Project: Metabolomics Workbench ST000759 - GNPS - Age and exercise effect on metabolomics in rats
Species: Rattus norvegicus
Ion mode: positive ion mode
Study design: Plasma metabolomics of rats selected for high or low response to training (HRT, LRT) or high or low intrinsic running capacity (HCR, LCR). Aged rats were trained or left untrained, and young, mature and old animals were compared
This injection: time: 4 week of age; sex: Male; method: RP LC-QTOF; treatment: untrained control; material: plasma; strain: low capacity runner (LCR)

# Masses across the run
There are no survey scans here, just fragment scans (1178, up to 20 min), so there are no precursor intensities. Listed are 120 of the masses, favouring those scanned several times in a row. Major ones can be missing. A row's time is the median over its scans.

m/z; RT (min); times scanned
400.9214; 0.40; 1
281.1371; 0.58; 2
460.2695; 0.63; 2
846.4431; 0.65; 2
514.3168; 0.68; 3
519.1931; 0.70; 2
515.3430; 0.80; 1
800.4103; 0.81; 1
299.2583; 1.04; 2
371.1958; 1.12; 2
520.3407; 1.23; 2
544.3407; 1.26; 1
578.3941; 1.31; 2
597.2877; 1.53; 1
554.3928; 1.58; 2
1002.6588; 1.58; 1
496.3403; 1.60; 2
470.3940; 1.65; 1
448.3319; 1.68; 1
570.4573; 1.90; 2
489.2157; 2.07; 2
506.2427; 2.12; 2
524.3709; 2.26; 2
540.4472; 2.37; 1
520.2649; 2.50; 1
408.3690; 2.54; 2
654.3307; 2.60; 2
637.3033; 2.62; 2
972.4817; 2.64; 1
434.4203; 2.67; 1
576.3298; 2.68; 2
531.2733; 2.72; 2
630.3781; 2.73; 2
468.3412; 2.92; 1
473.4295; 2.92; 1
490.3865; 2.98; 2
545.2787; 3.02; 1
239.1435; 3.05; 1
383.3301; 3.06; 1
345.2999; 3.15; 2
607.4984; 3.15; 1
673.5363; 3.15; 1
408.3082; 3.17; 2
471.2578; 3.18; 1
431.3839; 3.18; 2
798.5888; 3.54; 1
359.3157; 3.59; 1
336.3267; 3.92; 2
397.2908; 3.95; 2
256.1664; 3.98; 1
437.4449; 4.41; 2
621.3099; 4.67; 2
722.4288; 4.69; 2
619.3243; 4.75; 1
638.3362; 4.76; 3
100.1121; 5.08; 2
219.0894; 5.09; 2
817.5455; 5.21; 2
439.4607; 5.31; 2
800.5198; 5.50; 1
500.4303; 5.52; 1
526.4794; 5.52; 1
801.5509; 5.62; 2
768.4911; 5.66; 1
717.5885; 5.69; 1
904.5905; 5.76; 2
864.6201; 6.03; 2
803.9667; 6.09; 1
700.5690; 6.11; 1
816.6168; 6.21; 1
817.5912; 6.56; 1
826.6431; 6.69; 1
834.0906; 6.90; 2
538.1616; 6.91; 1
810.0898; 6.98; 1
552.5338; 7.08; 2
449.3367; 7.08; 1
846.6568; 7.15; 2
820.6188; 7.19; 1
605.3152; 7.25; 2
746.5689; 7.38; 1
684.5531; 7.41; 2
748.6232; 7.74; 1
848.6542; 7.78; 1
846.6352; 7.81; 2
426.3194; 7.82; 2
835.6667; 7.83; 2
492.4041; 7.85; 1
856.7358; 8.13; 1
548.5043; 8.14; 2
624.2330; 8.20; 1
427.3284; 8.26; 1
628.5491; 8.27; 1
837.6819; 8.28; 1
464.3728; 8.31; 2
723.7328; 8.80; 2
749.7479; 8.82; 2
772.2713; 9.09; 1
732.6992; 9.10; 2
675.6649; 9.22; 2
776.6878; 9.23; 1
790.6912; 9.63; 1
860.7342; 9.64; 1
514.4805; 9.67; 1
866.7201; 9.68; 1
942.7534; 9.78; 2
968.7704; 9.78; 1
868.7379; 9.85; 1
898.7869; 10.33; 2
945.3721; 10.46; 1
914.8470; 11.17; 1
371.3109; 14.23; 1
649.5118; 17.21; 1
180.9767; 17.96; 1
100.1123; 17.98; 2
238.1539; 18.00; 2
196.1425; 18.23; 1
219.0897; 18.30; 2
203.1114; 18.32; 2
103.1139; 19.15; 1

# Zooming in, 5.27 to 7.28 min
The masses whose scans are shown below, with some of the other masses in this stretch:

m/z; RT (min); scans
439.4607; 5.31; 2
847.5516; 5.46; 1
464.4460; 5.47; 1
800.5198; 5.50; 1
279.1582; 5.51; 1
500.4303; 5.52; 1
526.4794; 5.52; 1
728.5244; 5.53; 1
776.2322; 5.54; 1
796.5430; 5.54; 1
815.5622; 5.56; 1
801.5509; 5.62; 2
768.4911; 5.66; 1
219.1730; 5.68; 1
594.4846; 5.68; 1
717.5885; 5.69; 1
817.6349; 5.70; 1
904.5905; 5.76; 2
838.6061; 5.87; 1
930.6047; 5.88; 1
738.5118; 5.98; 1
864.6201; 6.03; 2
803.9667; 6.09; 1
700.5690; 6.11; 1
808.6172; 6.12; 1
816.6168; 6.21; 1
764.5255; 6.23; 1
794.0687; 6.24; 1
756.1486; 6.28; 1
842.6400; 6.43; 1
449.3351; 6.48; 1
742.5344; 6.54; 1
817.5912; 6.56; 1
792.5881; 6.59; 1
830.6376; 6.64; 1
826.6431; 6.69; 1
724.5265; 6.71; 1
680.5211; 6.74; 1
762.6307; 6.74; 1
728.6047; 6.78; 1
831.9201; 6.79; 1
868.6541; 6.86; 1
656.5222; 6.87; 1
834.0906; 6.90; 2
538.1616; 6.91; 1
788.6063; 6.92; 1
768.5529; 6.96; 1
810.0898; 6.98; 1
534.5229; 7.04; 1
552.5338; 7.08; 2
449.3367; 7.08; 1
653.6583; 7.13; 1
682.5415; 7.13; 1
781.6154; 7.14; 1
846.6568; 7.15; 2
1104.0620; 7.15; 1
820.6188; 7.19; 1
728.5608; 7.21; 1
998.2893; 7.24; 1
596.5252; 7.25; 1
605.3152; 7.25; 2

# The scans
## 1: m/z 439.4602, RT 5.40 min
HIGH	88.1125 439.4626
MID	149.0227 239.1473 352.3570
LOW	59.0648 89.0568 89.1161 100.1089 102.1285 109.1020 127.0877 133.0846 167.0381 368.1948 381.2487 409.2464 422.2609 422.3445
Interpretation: Best ion formula, uncertain: C28H59N2O+.
Assigned peaks: m/z 88.1125 C5H14N+; m/z 352.3570 C23H46NO+; m/z 439.4626 precursor

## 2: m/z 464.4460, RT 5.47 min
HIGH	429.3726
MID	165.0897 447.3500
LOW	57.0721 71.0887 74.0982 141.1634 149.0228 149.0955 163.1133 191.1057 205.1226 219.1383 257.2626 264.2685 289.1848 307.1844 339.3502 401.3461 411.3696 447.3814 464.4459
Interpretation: Best ion formula, uncertain: C30H58NO2+. This ion alone may not settle the call. Much of the strong signal is not assigned to this ion.

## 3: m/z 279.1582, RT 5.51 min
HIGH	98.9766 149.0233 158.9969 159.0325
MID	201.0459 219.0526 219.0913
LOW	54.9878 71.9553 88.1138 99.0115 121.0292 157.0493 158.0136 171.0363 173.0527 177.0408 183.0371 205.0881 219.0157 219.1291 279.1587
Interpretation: Reads as calcium adduct ion (CaC10H27N2O4+).

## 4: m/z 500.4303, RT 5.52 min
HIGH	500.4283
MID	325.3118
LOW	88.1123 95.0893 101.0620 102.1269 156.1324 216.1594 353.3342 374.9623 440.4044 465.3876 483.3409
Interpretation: Best ion formula, uncertain: C29H58NO5+.

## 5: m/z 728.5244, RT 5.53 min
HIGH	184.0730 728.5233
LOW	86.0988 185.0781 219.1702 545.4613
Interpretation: Level 3: PC 32:3 | C40H74NO8P | [M+H]+. Sum composition; the individual chains are not resolved.
Assigned peaks: m/z 184.0730 C5H15NO4P+; m/z 728.5233 precursor

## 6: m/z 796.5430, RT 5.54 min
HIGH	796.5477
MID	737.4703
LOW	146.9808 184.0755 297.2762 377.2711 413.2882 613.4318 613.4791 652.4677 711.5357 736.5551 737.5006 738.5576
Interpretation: Lipid PC 34:2;O (C42H80NO9P, [M+Na]+); chains and positions are not fixed.
Assigned peaks: m/z 184.0755 C12H10NO+; m/z 377.2711 C23H37O4+; m/z 736.5551 C39H79NO9P+; m/z 737.4703 C39H71NaO9P+; m/z 796.5477 precursor

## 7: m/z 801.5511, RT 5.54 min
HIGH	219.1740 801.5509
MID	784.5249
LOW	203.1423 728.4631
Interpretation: [M+NH4]+ of C48H69N3O6; best candidate, uncertain: Irganox 3114, CC(C)(C)c1cc(Cn2c(=O)n(Cc3cc(C(C)(C)C)c(O)c(C(C)(C)C)c3)c(=O)n(Cc3cc(C(C)(C)C)c(O)c(C(C)(C)C)c3)c2=O)cc(C(C)(C)C)c1O. Likely class: Benzene and substituted derivatives.
Assigned peaks: m/z 219.1740 C15H23O+; m/z 784.5249 C48H70N3O6+; m/z 801.5509 precursor
Possible structures for C48H69N3O6 [M+NH4]+ (probability): Irganox 3114, CC(C)(C)c1cc(Cn2c(=O)n(Cc3cc(C(C)(C)C)c(O)c(C(C)(C)C)c3)c(=O)n(Cc3cc(C(C)(C)C)c(O)c(C(C)(C)C)c3)c2=O)cc(C(C)(C)C)c1O (0.65); other (0.35)

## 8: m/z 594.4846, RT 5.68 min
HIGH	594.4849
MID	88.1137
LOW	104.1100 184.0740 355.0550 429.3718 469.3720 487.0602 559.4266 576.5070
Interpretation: Best ion formula, uncertain: C32H69NO6P+.

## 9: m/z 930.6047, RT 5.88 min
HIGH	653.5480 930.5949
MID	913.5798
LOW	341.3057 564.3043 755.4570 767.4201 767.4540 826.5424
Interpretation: PI 40:5, C49H85O13P, [M+NH4]+; phosphatidylinositol by its class-specific fragments. Only the total of carbons and double bonds is known.
Assigned peaks: m/z 913.5798 C49H86O13P+

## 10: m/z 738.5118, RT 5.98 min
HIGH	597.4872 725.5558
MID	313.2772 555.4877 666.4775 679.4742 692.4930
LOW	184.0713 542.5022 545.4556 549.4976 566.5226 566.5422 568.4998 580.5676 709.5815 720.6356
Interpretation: Composition C41H73NO8P+; not identified further.

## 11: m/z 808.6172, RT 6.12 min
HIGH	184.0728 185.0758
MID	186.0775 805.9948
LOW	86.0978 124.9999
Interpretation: Best ion formula, uncertain: C47H87NO7P+. Likely class: Glycerophospholipids.
Assigned peaks: m/z 124.9999 C2H6O4P+; m/z 184.0728 C5H15NO4P+

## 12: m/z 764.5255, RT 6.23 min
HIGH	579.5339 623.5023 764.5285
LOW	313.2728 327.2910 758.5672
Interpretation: Fragments are those of a phosphatidylethanolamine. Mass fits PE 38:6, C43H74NO8P, as [M+H]+.
Assigned peaks: m/z 579.5339 C37H71O4+; m/z 764.5285 precursor

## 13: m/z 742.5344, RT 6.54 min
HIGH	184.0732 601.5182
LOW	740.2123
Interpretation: Best ion formula, uncertain: C41H77NO8P+. Likely class: Glycerophospholipids.
Assigned peaks: m/z 184.0732 C5H15NO4P+; m/z 601.5182 C39H69O4+

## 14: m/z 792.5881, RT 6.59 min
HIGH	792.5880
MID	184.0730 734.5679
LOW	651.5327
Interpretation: C46H83NO7P+; most likely C46H82NO7P as [M+H]+. No structure assigned. Likely class: Glycerophospholipids.
Assigned peaks: m/z 184.0730 C5H15NO4P+; m/z 792.5880 precursor

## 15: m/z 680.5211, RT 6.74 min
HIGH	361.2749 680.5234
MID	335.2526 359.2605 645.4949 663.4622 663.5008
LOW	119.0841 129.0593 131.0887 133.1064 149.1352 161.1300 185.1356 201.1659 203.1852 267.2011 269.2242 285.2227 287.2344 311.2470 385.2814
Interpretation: [M+NH4]+ of DG 20:4_20:5, C43H66O5 (rule-based lipid annotation). Chain lengths come from the fragments; sn-positions and double-bond positions are open.
Assigned peaks: m/z 285.2227 C20H29O+; m/z 359.2605 C23H35O3+; m/z 361.2749 C23H37O3+; m/z 663.5008 C43H67O5+; m/z 680.5234 precursor

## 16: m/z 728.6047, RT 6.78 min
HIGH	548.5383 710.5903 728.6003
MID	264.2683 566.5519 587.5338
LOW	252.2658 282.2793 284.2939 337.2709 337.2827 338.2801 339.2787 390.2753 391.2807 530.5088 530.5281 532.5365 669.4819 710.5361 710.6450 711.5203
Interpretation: The fragments point to hexosylceramide: HexCer 18:1;O2/18:0, C42H81NO8, [M+H]+. Double-bond positions are not determined.
Assigned peaks: m/z 264.2683 C18H34N+; m/z 530.5281 C36H68NO+; m/z 548.5383 C36H70NO2+; m/z 566.5519 C36H72NO3+; m/z 710.5903 C42H80NO7+; m/z 728.6003 precursor

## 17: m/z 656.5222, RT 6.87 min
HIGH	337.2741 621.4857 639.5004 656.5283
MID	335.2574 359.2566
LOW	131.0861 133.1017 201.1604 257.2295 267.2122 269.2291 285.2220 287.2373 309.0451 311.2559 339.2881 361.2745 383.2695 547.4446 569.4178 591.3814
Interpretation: Fragments are those of a diacylglycerol. Mass fits DG 38:7, C41H66O5, as [M+NH4]+. Sum composition; the individual chains are not resolved.
Assigned peaks: m/z 267.2122 C20H27+; m/z 285.2220 C20H29O+; m/z 335.2574 C21H35O3+; m/z 337.2741 C21H37O3+; m/z 359.2566 C23H35O3+; m/z 361.2745 C23H37O3+; m/z 621.4857 C41H65O4+; m/z 639.5004 C41H67O5+; m/z 656.5283 precursor

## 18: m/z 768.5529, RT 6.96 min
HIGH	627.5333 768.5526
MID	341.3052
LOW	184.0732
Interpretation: Composition C43H79NO8P+; not identified further. Likely class: Glycerophospholipids.
Assigned peaks: m/z 341.3052 C21H41O3+; m/z 627.5333 C41H71O4+; m/z 768.5526 precursor

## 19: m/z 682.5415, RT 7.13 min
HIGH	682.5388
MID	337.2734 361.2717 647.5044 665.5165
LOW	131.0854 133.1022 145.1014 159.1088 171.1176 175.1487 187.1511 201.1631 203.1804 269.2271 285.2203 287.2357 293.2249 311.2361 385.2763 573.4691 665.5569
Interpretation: Lipid: DG 40:8 (C43H68O5, [M+NH4]+). Only the total of carbons and double bonds is known.
Assigned peaks: m/z 131.0854 C10H11+; m/z 133.1022 C10H13+; m/z 145.1014 C11H13+; m/z 171.1176 C13H15+; m/z 175.1487 C13H19+; m/z 203.1804 C15H23+; m/z 269.2271 C20H29+; m/z 285.2203 C20H29O+; m/z 287.2357 C20H31O+; m/z 293.2249 C22H29+; m/z 311.2361 C22H31O+; m/z 337.2734 C21H37O3+; m/z 361.2717 C23H37O3+; m/z 385.2763 C25H37O3+; m/z 573.4691 C40H61O2+; m/z 647.5044 C43H67O4+; m/z 665.5165 C43H69O5+; m/z 682.5388 precursor

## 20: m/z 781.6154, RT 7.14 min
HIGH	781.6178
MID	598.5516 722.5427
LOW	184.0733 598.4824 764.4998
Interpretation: C43H87N2NaO6P+; most likely C43H87N2O6P as [M+Na]+. No structure assigned. Likely class: Sphingolipids.
Assigned peaks: m/z 722.5427 C40H78NNaO6P+; m/z 781.6178 precursor

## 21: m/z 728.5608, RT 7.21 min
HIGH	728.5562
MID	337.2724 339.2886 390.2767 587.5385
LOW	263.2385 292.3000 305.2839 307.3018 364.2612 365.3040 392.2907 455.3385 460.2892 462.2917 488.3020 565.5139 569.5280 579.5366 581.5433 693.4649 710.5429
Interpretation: C41H79NO7P+; most likely C41H78NO7P as [M+H]+. No structure assigned. Likely class: Glycerophospholipids.
Assigned peaks: m/z 337.2724 C21H37O3+; m/z 339.2886 C21H39O3+; m/z 364.2612 C18H39NO4P+; m/z 365.3040 C23H41O3+; m/z 390.2767 C20H41NO4P+; m/z 392.2907 C20H43NO4P+; m/z 579.5366 C37H71O4+; m/z 587.5385 C39H71O3+; m/z 728.5562 precursor

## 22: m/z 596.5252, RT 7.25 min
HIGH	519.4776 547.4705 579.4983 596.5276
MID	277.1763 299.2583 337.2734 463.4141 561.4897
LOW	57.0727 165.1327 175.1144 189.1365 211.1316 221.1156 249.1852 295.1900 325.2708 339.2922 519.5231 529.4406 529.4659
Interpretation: Best ion formula, uncertain: C36H70NO5+.
Assigned peaks: m/z 249.1852 C16H25O2+; m/z 299.2583 C18H35O3+; m/z 337.2734 C21H37O3+; m/z 339.2922 C21H39O3+; m/z 463.4141 C30H55O3+; m/z 519.4776 C34H63O3+; m/z 529.4659 C35H61O3+; m/z 547.4705 C35H63O4+; m/z 561.4897 C36H65O4+; m/z 579.4983 C36H67O5+; m/z 596.5276 precursor

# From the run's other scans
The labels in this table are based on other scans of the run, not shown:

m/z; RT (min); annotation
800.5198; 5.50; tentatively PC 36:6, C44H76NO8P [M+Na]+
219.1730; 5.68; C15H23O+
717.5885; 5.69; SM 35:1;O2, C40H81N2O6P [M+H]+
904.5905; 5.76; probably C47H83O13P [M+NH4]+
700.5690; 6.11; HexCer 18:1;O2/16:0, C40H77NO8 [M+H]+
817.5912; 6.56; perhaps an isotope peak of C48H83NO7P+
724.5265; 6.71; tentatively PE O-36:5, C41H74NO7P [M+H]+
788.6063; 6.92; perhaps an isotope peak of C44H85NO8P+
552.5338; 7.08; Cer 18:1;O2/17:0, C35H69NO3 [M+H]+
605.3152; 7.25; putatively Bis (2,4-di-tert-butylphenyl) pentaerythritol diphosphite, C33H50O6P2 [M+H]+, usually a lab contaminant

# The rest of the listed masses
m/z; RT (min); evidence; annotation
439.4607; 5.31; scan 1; tentatively C28H59N2O+
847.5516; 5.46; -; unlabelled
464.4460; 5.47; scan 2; tentatively C30H58NO2+ (the spectrum may be mixed)
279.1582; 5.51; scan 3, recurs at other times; probably a calcium adduct ion (perhaps background, or a peak's tail)
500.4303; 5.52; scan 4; tentatively C29H58NO5+
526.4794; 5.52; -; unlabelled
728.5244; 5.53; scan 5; PC 32:3, C40H74NO8P [M+H]+
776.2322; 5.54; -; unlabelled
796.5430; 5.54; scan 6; PC 34:2;O, C42H80NO9P [M+Na]+
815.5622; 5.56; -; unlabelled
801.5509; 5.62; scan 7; tentatively Irganox 3114, C48H69N3O6 [M+NH4]+, usually a lab contaminant
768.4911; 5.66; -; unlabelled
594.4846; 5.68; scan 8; tentatively C32H69NO6P+
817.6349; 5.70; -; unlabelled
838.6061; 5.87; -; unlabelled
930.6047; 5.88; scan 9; PI 40:5, C49H85O13P [M+NH4]+
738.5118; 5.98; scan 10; probably C41H73NO8P+
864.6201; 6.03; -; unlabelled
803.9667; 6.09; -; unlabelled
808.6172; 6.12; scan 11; tentatively C47H87NO7P+
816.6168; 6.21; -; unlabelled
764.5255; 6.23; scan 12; PE 38:6, C43H74NO8P [M+H]+
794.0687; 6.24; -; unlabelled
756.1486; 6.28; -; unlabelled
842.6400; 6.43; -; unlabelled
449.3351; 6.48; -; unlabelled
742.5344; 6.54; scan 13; tentatively C41H77NO8P+
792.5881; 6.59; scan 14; probably C46H82NO7P [M+H]+
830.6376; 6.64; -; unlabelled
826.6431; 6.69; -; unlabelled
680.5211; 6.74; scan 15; DG 20:4_20:5, C43H66O5 [M+NH4]+
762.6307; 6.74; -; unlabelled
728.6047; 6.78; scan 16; HexCer 18:1;O2/18:0, C42H81NO8 [M+H]+
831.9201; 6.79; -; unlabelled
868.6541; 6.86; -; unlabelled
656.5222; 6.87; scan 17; DG 38:7, C41H66O5 [M+NH4]+
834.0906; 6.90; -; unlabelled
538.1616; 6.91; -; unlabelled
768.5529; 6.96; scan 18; C43H79NO8P+
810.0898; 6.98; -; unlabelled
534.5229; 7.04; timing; probably [M+H-H2O]+ of the molecule that gives 552.5338 (Cer 18:1;O2/17:0)
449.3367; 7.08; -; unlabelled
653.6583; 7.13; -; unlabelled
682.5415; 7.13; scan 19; DG 40:8, C43H68O5 [M+NH4]+
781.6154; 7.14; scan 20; probably C43H87N2O6P [M+Na]+
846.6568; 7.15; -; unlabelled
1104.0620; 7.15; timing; probably [2M+H]+ of the molecule that gives 552.5338 (Cer 18:1;O2/17:0)
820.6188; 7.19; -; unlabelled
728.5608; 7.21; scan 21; probably C41H78NO7P [M+H]+
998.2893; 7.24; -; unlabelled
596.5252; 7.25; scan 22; tentatively C36H70NO5+

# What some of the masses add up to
- At 7.08 min, 3 masses probably come from one molecule, Cer 18:1;O2/17:0 (C35H69NO3): 552.5338 [M+H]+, 534.5229 [M+H-H2O]+ and 1104.0620 [2M+H]+.